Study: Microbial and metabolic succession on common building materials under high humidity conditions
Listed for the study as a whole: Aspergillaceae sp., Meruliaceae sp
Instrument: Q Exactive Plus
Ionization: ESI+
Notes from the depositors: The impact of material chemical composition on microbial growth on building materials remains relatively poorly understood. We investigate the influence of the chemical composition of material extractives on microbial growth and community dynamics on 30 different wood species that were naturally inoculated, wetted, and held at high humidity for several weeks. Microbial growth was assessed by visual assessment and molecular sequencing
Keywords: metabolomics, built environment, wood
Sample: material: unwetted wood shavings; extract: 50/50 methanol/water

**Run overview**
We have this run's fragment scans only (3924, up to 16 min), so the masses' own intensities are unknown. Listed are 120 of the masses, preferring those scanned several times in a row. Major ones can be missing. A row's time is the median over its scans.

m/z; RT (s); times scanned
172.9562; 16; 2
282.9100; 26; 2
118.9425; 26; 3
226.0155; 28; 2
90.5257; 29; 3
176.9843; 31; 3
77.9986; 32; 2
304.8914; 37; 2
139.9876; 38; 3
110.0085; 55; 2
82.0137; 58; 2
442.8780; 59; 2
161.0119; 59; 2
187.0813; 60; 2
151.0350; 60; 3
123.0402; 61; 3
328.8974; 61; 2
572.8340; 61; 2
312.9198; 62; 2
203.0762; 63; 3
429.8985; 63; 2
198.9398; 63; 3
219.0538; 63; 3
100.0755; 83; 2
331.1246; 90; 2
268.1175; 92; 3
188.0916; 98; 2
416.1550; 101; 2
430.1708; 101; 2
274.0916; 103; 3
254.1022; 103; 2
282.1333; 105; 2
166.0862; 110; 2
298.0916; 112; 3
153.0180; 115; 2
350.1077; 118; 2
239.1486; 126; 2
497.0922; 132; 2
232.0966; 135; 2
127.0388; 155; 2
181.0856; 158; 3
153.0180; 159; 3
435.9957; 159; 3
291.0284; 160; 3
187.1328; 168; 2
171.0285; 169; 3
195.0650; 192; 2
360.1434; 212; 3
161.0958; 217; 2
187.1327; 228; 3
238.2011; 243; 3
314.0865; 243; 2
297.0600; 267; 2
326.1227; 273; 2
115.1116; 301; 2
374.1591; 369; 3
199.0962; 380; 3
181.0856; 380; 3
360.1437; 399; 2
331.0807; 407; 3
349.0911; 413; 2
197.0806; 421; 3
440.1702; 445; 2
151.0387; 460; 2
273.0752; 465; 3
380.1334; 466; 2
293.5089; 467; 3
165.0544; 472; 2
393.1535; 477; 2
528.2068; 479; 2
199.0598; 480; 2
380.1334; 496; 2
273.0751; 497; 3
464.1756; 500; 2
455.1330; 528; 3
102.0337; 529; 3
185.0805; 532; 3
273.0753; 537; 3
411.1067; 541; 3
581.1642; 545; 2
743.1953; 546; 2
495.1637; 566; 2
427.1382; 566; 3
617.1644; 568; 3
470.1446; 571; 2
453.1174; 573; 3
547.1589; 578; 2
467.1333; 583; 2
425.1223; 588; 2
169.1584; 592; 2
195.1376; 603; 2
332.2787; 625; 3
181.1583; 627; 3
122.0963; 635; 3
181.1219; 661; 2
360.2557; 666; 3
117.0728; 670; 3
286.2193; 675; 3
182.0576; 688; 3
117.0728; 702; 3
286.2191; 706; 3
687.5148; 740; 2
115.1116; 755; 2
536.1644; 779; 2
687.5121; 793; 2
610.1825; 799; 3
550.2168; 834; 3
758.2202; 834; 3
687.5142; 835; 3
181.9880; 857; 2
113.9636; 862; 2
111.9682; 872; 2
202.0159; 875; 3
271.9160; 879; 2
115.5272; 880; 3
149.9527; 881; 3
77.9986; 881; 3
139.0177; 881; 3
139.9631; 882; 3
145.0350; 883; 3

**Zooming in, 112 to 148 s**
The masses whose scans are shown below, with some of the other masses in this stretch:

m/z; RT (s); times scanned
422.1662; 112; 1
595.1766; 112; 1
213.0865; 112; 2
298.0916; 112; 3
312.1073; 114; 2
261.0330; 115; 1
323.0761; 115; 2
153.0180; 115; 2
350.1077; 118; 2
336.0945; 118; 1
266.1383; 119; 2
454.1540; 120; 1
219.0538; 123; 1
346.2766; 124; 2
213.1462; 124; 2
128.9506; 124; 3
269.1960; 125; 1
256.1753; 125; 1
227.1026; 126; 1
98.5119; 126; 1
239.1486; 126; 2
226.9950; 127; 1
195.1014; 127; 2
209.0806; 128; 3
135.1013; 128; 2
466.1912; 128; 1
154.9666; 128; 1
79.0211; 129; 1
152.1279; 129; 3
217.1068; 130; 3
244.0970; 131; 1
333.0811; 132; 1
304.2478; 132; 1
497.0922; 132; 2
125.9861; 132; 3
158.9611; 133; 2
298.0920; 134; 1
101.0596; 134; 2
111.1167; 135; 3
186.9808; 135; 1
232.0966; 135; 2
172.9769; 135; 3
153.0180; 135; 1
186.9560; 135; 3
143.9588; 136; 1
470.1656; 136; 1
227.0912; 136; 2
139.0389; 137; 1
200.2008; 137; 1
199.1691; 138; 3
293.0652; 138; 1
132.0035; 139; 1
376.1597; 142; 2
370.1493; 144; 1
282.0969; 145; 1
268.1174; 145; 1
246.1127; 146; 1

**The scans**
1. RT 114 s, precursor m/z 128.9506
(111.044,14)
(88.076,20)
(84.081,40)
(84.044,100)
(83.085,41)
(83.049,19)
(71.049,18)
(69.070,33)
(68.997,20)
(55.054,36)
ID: Formula: undetermined. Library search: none.

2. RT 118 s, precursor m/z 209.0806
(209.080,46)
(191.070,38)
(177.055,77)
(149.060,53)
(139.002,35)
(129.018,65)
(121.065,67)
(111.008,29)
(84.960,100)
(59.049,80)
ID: Ion formula C11H13O4+; adduct and structure open. Confidence 1.00.
Chance of each structure for C11H12O4 [M+H]+:
- 19% Sinapaldehyde, COc1cc(C=CC=O)cc(OC)c1O
- 6% Methyl ferulate, COC(=O)C=Cc1ccc(O)c(OC)c1
- 75% something else
Assigned peaks:
- 59.049 = C3H7O+ (loss of C8H6O3)
- 111.008 = C5H3O3+ (loss of C6H10O)
- 121.065 = C8H9O+ (loss of C3H4O3)
- 129.018 = C5H5O4+ (loss of C6H8)
- 149.060 = C9H9O2+ (loss of C2H4O2)
- 177.055 = C10H9O3+ (loss of CH4O)
- 191.070 = C11H11O3+ (loss of H2O)
- 209.080 = C11H13O4+ precursor

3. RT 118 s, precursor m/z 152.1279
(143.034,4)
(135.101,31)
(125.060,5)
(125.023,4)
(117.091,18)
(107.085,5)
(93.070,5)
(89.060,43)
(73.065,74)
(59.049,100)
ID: Ion C6H18NO3+, likely [M+NH4]+ of C6H14O3; structure open. Confidence 0.93.
Assigned peaks:
- 59.049 = C3H7O+
- 73.065 = C4H9O+
- 89.060 = C4H9O2+
- 117.091 = C6H13O2+ (loss of H2O + NH3)
- 135.101 = C6H15O3+ (loss of NH3)

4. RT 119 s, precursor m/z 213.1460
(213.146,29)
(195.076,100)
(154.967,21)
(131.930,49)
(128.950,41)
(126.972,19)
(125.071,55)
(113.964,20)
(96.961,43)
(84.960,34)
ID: Tentative composition C10H22NaO3+. This ion alone may not settle the call. Much of the strong signal is not assigned to this ion.

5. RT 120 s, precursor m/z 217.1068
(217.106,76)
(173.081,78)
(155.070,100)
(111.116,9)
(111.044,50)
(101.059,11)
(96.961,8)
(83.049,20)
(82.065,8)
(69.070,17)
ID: Ion formula C10H17O5+; adduct and structure open. Confidence 0.99.
Assigned peaks:
- 69.070 = C5H9+ (loss of C5H8O5)
- 83.049 = C5H7O+ (loss of C5H10O4)
- 101.059 = C5H9O2+ (loss of C5H8O3)
- 111.044 = C6H7O2+ (loss of C4H10O3)
- 111.116 = C8H15+ (loss of C2H2O5)
- 155.070 = C8H11O3+ (loss of C2H6O2)
- 173.081 = C8H13O4+ (loss of C2H4O)
- 217.106 = C10H17O5+ precursor

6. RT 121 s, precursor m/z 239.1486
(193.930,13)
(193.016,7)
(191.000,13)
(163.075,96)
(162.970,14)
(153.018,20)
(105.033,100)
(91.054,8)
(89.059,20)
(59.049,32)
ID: Tentative composition C10H23O6+. This scan alone may not settle the call.

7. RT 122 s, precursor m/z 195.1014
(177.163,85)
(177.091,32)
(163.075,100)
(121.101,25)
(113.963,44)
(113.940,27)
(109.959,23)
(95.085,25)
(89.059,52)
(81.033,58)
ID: Ion C11H15O3+, likely [M+H]+ of C11H14O3; structure open. Confidence 0.90.
Assigned peaks:
- 81.033 = C5H5O+ (loss of C6H10O2)
- 95.085 = C7H11+ (loss of C4H4O3)
- 121.101 = C9H13+ (loss of C2H2O3)
- 163.075 = C10H11O2+ (loss of CH4O)
- 177.091 = C11H13O2+ (loss of H2O)

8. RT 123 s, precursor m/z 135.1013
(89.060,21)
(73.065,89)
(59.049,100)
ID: Ion formula C6H15O3+; adduct and structure open. Confidence 1.00.
Assigned peaks:
- 59.049 = C3H7O+ (loss of C3H8O2)
- 73.065 = C4H9O+ (loss of C2H6O2)
- 89.060 = C4H9O2+ (loss of C2H6O)

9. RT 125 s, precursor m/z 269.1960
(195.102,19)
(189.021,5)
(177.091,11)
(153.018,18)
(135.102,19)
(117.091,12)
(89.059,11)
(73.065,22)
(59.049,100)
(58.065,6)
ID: [2M+H]+ of C6H14O3; best candidate, uncertain: Diglyme, COCCOCCOC. This ion alone may not settle the call. Confidence 0.64.
Assigned peaks:
- 59.049 = C3H7O+
- 73.065 = C4H9O+
- 89.059 = C4H9O2+
- 117.091 = C6H13O2+
- 135.102 = C6H15O3+ (loss of C6H14O3)

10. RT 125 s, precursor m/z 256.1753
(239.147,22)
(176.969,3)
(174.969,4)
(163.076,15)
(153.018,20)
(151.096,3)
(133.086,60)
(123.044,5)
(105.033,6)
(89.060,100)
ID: [M+NH4]+ of C10H22O6; best candidate, uncertain: pentaethylene glycol, OCCOCCOCCOCCOCCO. Confidence 0.54.
Chance of each structure for C10H22O6 [M+NH4]+:
- 54% pentaethylene glycol, OCCOCCOCCOCCOCCO
- 46% something else
Assigned peaks:
- 89.060 = C4H9O2+
- 105.033 = C7H5O+
- 123.044 = C7H7O2+
- 133.086 = C6H13O3+
- 239.147 = C10H23O6+ (loss of NH3)

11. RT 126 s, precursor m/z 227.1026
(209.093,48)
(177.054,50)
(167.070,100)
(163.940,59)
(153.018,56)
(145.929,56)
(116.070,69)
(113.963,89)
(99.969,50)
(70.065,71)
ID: Ion C10H15N2O4+, likely [M+H]+ of C10H14N2O4; structure open. Much of the strong signal is not assigned to this ion.

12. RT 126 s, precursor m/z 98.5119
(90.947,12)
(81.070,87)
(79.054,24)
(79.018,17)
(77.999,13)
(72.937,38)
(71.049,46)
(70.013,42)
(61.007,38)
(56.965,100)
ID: Formula: undetermined. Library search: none.

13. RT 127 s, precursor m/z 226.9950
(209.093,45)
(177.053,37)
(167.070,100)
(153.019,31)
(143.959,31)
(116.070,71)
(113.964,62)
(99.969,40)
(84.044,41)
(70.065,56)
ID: Formula: undetermined. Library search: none.

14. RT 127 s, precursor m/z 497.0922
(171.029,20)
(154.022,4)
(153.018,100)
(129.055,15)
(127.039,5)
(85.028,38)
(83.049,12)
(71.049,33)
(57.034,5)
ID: Fragments with one fitting formula: 129.055 C6H9O3+, 127.039 C6H7O3+, 85.028 C4H5O2+, 83.049 C5H7O+, 71.049 C4H7O+, 57.034 C3H5O+. Formula: undetermined. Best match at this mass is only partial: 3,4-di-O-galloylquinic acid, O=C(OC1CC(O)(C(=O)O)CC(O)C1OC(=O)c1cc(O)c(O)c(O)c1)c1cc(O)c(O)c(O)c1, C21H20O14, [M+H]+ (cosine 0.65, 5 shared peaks).

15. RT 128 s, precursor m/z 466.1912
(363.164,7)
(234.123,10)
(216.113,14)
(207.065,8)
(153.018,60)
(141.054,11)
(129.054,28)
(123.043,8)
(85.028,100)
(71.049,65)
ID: Ion C19H32NO12+, likely [M+NH4]+ of C19H28O12; structure open. Confidence 0.95.
Assigned peaks:
- 71.049 = C4H7O+
- 85.028 = C4H5O2+
- 123.043 = C7H7O2+
- 129.054 = C6H9O3+
- 141.054 = C7H9O3+
- 153.018 = C7H5O4+
- 207.065 = C11H11O4+
- 363.164 = C16H27O9+ (loss of C3H5NO3)

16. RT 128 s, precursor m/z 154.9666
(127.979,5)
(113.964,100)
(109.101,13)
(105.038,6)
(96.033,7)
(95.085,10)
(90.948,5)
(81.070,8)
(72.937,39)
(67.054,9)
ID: Likely inorganic or metal-containing ion. Confidence 0.80.

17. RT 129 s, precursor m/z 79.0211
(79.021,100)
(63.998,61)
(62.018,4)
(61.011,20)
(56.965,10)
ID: [M+H]+ of C2H6OS; probably Dimethyl sulfoxide, C[S+](C)[O-] or a near isomer. Confidence 0.77.
Chance of each structure for C2H6OS [M+H]+:
- 38% Dimethyl sulfoxide, C[S+](C)[O-]
- 62% something else
Assigned peaks:
- 61.011 = C2H5S+ (loss of H2O)
- 79.021 = C2H7OS+ precursor

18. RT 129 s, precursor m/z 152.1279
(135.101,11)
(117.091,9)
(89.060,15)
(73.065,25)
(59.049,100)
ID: Ion C6H18NO3+, likely [M+NH4]+ of C6H14O3; structure open. Confidence 0.98.
Assigned peaks:
- 59.049 = C3H7O+
- 73.065 = C4H9O+
- 89.060 = C4H9O2+
- 117.091 = C6H13O2+ (loss of H2O + NH3)
- 135.101 = C6H15O3+ (loss of NH3)

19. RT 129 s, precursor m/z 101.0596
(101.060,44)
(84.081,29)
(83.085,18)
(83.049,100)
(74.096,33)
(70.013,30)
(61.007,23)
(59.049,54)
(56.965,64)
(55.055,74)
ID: Losses from the precursor: H2O to 83.049, C2H2O to 59.049, CH2O2 to 55.055. Fragments with one fitting formula: 83.049 C5H7O+, 59.049 C3H7O+, 55.055 C4H7+. Formula: undetermined. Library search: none.

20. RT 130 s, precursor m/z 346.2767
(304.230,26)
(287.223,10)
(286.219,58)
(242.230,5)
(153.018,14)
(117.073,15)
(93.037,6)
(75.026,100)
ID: Losses from the precursor: C3H6 to 304.230. Tentative formulas, best first: C19H40NO2S+, score 0.66. Top candidate: [M+H]+ of C19H39NO2S. Assuming C19H40NO2S+: assigned product ions: 304.230 C16H34NO2S+, 286.219 C16H32NOS+, 117.073 C6H13S+, 93.037 C3H9OS+, 75.026 C3H7S+. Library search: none.

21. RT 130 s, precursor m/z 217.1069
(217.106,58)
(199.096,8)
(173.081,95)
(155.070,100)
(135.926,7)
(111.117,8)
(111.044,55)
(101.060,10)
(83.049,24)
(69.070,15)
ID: Ion formula C10H17O5+; adduct and structure open. Confidence 0.99.
Assigned peaks:
- 69.070 = C5H9+ (loss of C5H8O5)
- 83.049 = C5H7O+ (loss of C5H10O4)
- 101.060 = C5H9O2+ (loss of C5H8O3)
- 111.044 = C6H7O2+ (loss of C4H10O3)
- 111.117 = C8H15+ (loss of C2H2O5)
- 155.070 = C8H11O3+ (loss of C2H6O2)
- 173.081 = C8H13O4+ (loss of C2H4O)
- 199.096 = C10H15O4+ (loss of H2O)
- 217.106 = C10H17O5+ precursor

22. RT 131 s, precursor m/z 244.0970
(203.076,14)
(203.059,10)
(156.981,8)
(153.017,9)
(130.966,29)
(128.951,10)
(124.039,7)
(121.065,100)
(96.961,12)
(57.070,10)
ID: Tentative formulas, best first: C14H14NO3+, score 0.59. Top candidate: [M+H]+ of C14H13NO3. Assuming C14H14NO3+: fragments: 124.039 C6H6NO2+, 121.065 C8H9O+, 57.070 C4H9+. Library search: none.

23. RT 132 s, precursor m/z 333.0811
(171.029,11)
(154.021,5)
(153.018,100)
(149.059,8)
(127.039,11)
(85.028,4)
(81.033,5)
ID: Ion C13H17O10+, likely [M+H]+ of C13H16O10; structure open. Confidence 0.98.
Assigned peaks:
- 81.033 = C5H5O+
- 85.028 = C4H5O2+
- 127.039 = C6H7O3+
- 149.059 = C9H9O2+ (loss of C4H8O8)
- 153.018 = C7H5O4+ (loss of C6H12O6)
- 171.029 = C7H7O5+ (loss of C6H10O5)

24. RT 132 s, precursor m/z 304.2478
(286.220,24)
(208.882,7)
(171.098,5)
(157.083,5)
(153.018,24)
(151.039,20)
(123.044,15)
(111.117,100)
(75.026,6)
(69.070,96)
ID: [M+NH4]+ of C16H30O4; best candidate, uncertain: 2,2,4-Trimethyl-1,3-pentadienol diisobutyrate, CC(C)C(=O)OCC(C)(C)C(OC(=O)C(C)C)C(C)C. Confidence 0.64.
Chance of each structure for C16H30O4 [M+NH4]+:
- 64% 2,2,4-Trimethyl-1,3-pentadienol diisobutyrate, CC(C)C(=O)OCC(C)(C)C(OC(=O)C(C)C)C(C)C
- 36% something else
Assigned peaks:
- 69.070 = C5H9+
- 111.117 = C8H15+ (loss of C8H19NO4)
- 123.044 = C7H7O2+

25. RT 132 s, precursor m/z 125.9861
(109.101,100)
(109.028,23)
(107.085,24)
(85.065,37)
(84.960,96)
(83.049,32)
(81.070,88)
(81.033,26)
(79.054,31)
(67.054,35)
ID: Formula: undetermined. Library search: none.

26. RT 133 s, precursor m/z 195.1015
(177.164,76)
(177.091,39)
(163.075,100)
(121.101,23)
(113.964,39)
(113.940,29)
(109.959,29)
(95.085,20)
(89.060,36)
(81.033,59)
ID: Ion C11H15O3+, likely [M+H]+ of C11H14O3; structure open. Confidence 0.90.
Assigned peaks:
- 81.033 = C5H5O+ (loss of C6H10O2)
- 95.085 = C7H11+ (loss of C4H4O3)
- 121.101 = C9H13+ (loss of C2H2O3)
- 163.075 = C10H11O2+ (loss of CH4O)
- 177.091 = C11H13O2+ (loss of H2O)

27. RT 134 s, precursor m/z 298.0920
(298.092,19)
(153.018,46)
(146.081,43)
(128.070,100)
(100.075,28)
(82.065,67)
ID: Ion C13H16NO7+, likely [M+H]+ of C13H15NO7; structure open. Confidence 0.86.
Assigned peaks:
- 82.065 = C5H8N+
- 100.075 = C5H10NO+ (loss of C8H6O6)
- 128.070 = C6H10NO2+ (loss of C7H6O5)
- 146.081 = C6H12NO3+ (loss of C7H4O4)
- 153.018 = C7H5O4+ (loss of C6H11NO3)
- 298.092 = C13H16NO7+ precursor

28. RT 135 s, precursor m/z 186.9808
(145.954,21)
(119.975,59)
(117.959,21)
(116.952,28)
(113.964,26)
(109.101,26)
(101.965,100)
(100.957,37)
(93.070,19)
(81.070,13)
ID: Likely inorganic or metal-containing ion. Confidence 0.80.

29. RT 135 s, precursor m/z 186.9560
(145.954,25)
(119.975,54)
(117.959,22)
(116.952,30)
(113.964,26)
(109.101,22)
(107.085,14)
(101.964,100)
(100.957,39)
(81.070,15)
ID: Likely inorganic or metal-containing ion. Confidence 0.80.

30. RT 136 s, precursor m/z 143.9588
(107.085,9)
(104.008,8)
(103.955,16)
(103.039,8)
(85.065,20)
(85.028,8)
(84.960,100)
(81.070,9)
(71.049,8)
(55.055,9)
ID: Formula: undetermined. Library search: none.

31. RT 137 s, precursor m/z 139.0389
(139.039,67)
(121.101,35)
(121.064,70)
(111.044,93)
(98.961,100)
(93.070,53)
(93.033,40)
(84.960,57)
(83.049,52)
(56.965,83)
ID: Ion formula C7H7O3+; adduct and structure open. Much of the strong signal is not assigned to this ion.

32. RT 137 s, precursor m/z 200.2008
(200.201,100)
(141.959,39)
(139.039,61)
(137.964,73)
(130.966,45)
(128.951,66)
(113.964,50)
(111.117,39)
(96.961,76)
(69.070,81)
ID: Tentative composition C12H26NO+. This scan alone may not settle the call. Much of the strong signal is not assigned to this ion.

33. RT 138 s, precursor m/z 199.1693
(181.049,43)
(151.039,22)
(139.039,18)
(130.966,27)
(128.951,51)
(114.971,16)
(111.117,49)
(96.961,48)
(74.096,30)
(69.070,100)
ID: Ion C12H23O2+, likely [M+H]+ of C12H22O2; structure open. Much of the strong signal is not assigned to this ion.

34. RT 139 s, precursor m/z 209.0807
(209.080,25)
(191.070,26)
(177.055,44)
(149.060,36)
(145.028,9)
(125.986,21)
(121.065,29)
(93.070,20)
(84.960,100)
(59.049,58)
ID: Ion formula C11H13O4+; adduct and structure open. May be an in-source fragment. Confidence 1.00.
Assigned peaks:
- 59.049 = C3H7O+ (loss of C8H6O3)
- 93.070 = C7H9+ (loss of C4H4O4)
- 121.065 = C8H9O+ (loss of C3H4O3)
- 145.028 = C9H5O2+
- 149.060 = C9H9O2+ (loss of C2H4O2)
- 177.055 = C10H9O3+ (loss of CH4O)
- 191.070 = C11H11O3+ (loss of H2O)
- 209.080 = C11H13O4+ precursor

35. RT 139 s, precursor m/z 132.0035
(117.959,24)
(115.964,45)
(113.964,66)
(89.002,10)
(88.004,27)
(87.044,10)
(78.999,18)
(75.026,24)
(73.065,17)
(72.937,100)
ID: Formula: undetermined. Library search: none.

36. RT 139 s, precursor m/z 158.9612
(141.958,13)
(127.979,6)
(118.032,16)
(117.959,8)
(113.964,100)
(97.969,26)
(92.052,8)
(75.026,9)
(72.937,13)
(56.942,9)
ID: Likely inorganic or metal-containing ion. Confidence 0.80.

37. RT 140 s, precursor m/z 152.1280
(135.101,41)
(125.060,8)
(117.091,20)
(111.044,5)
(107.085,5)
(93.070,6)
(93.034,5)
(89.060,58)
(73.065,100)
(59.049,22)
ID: [M+NH4]+ of C6H14O3; best candidate, uncertain: 2-(2-Ethoxyethoxy)ethanol, CCOCCOCCO. Confidence 0.54.
Chance of each structure for C6H14O3 [M+NH4]+:
- 54% 2-(2-Ethoxyethoxy)ethanol, CCOCCOCCO
- 46% something else
Assigned peaks:
- 59.049 = C3H7O+
- 73.065 = C4H9O+
- 89.060 = C4H9O2+
- 117.091 = C6H13O2+ (loss of H2O + NH3)
- 135.101 = C6H15O3+ (loss of NH3)

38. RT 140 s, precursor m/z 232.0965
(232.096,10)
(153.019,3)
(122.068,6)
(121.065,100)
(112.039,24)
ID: Ion C13H14NO3+, likely [M+H]+ of C13H13NO3; structure open. This scan alone may not settle the call. Confidence 0.78.
Assigned peaks:
- 112.039 = C5H6NO2+ (loss of C8H8O)
- 121.065 = C8H9O+ (loss of C5H5NO2)
- 232.096 = C13H14NO3+ precursor

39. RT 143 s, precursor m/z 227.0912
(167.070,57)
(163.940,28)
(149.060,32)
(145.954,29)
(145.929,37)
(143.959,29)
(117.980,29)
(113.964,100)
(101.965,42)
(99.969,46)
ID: Ion C11H15O5+, likely [M+H]+ of C11H14O5; structure open. Much of the strong signal is not assigned to this ion.

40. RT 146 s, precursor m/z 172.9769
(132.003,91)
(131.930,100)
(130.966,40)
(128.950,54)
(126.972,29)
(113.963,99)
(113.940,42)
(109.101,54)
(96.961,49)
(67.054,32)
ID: Likely inorganic or metal-containing ion. Confidence 0.80.

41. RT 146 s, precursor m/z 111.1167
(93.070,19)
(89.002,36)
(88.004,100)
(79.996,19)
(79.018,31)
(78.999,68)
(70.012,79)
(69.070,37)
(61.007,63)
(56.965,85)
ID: Tentative composition C8H15+. This scan alone may not settle the call. Much of the strong signal is not assigned to this ion.

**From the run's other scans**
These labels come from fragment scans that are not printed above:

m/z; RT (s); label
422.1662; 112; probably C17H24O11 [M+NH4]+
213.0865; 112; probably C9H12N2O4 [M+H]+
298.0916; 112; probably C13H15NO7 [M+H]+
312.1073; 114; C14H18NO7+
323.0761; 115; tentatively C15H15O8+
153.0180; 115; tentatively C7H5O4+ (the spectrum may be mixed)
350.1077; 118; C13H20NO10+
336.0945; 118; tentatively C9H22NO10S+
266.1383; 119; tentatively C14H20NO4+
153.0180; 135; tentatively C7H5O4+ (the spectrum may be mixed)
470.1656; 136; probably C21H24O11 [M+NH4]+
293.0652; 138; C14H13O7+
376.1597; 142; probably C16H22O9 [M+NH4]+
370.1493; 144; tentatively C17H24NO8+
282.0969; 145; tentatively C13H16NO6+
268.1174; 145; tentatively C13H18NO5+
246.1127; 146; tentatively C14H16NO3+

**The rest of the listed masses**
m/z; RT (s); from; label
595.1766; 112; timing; probably [2M+H]+ of the molecule that gives 298.0916 (C13H15NO7)
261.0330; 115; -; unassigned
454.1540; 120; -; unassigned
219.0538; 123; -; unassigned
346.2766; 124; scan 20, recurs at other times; unassigned (perhaps background, or a peak's tail)
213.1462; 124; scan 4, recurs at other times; tentatively C10H22NaO3+ (the spectrum may be mixed) (perhaps background, or a peak's tail)
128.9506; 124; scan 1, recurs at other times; unassigned (perhaps background, or a peak's tail)
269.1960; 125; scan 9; tentatively Diglyme, C6H14O3 [2M+H]+, usually a lab contaminant
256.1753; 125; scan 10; tentatively pentaethylene glycol, C10H22O6 [M+NH4]+, usually a lab contaminant
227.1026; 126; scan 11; probably C10H14N2O4 [M+H]+ (the spectrum may be mixed)
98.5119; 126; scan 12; unassigned
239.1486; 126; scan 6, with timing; probably [M+H]+ of the molecule that gives 256.1753 (tentatively pentaethylene glycol), usually a lab contaminant
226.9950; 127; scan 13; unassigned
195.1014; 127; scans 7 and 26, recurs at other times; probably C11H14O3 [M+H]+ (perhaps background, or a peak's tail)
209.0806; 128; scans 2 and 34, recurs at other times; C11H13O4+ (perhaps background, or a peak's tail)
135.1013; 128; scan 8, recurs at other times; C6H15O3+ (perhaps background, or a peak's tail)
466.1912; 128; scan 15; probably C19H28O12 [M+NH4]+
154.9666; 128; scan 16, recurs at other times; probably an inorganic or metal-containing ion (perhaps background, or a peak's tail)
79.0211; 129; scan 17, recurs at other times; likely Dimethyl sulfoxide or an isomer, C2H6OS [M+H]+, usually a lab contaminant (perhaps background, or a peak's tail)
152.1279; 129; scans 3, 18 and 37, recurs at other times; tentatively 2-(2-Ethoxyethoxy)ethanol, C6H14O3 [M+NH4]+, usually a lab contaminant (perhaps background, or a peak's tail)
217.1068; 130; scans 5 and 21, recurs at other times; C10H17O5+ (perhaps background, or a peak's tail)
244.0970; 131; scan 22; unassigned
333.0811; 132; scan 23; probably C13H16O10 [M+H]+
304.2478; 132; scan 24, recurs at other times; tentatively 2,2,4-Trimethyl-1,3-pentadienol diisobutyrate, C16H30O4 [M+NH4]+, usually a lab contaminant (perhaps background, or a peak's tail)
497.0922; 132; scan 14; unassigned
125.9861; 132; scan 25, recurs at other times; unassigned (perhaps background, or a peak's tail)
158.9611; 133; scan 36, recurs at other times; probably an inorganic or metal-containing ion (perhaps background, or a peak's tail)
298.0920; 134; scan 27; probably C13H15NO7 [M+H]+
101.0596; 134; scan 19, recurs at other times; unassigned (perhaps background, or a peak's tail)
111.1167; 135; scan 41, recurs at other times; tentatively C8H15+ (the spectrum may be mixed) (perhaps background, or a peak's tail)
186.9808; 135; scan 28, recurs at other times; probably an inorganic or metal-containing ion (perhaps background, or a peak's tail)
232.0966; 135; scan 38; probably C13H13NO3 [M+H]+
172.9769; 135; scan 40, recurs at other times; probably an inorganic or metal-containing ion (perhaps background, or a peak's tail)
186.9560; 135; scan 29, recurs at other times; probably an inorganic or metal-containing ion (perhaps background, or a peak's tail)
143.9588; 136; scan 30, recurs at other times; unassigned (perhaps background, or a peak's tail)
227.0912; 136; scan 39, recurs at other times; probably C11H14O5 [M+H]+ (the spectrum may be mixed) (perhaps background, or a peak's tail)
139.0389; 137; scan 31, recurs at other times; probably C7H7O3+ (the spectrum may be mixed) (perhaps background, or a peak's tail)
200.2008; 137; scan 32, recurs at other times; tentatively C12H26NO+ (the spectrum may be mixed) (perhaps background, or a peak's tail)
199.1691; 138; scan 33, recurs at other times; probably C12H22O2 [M+H]+ (the spectrum may be mixed) (perhaps background, or a peak's tail)
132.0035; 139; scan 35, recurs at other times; unassigned (perhaps background, or a peak's tail)

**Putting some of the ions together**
- At 112 s, 2 masses probably come from one molecule, C13H15NO7: 298.0916 [M+H]+ and 595.1766 [2M+H]+.
- At 125 s, 2 masses probably come from one molecule, tentatively pentaethylene glycol (C10H22O6), usually a lab contaminant: 256.1753 [M+NH4]+ and 239.1486 [M+H]+.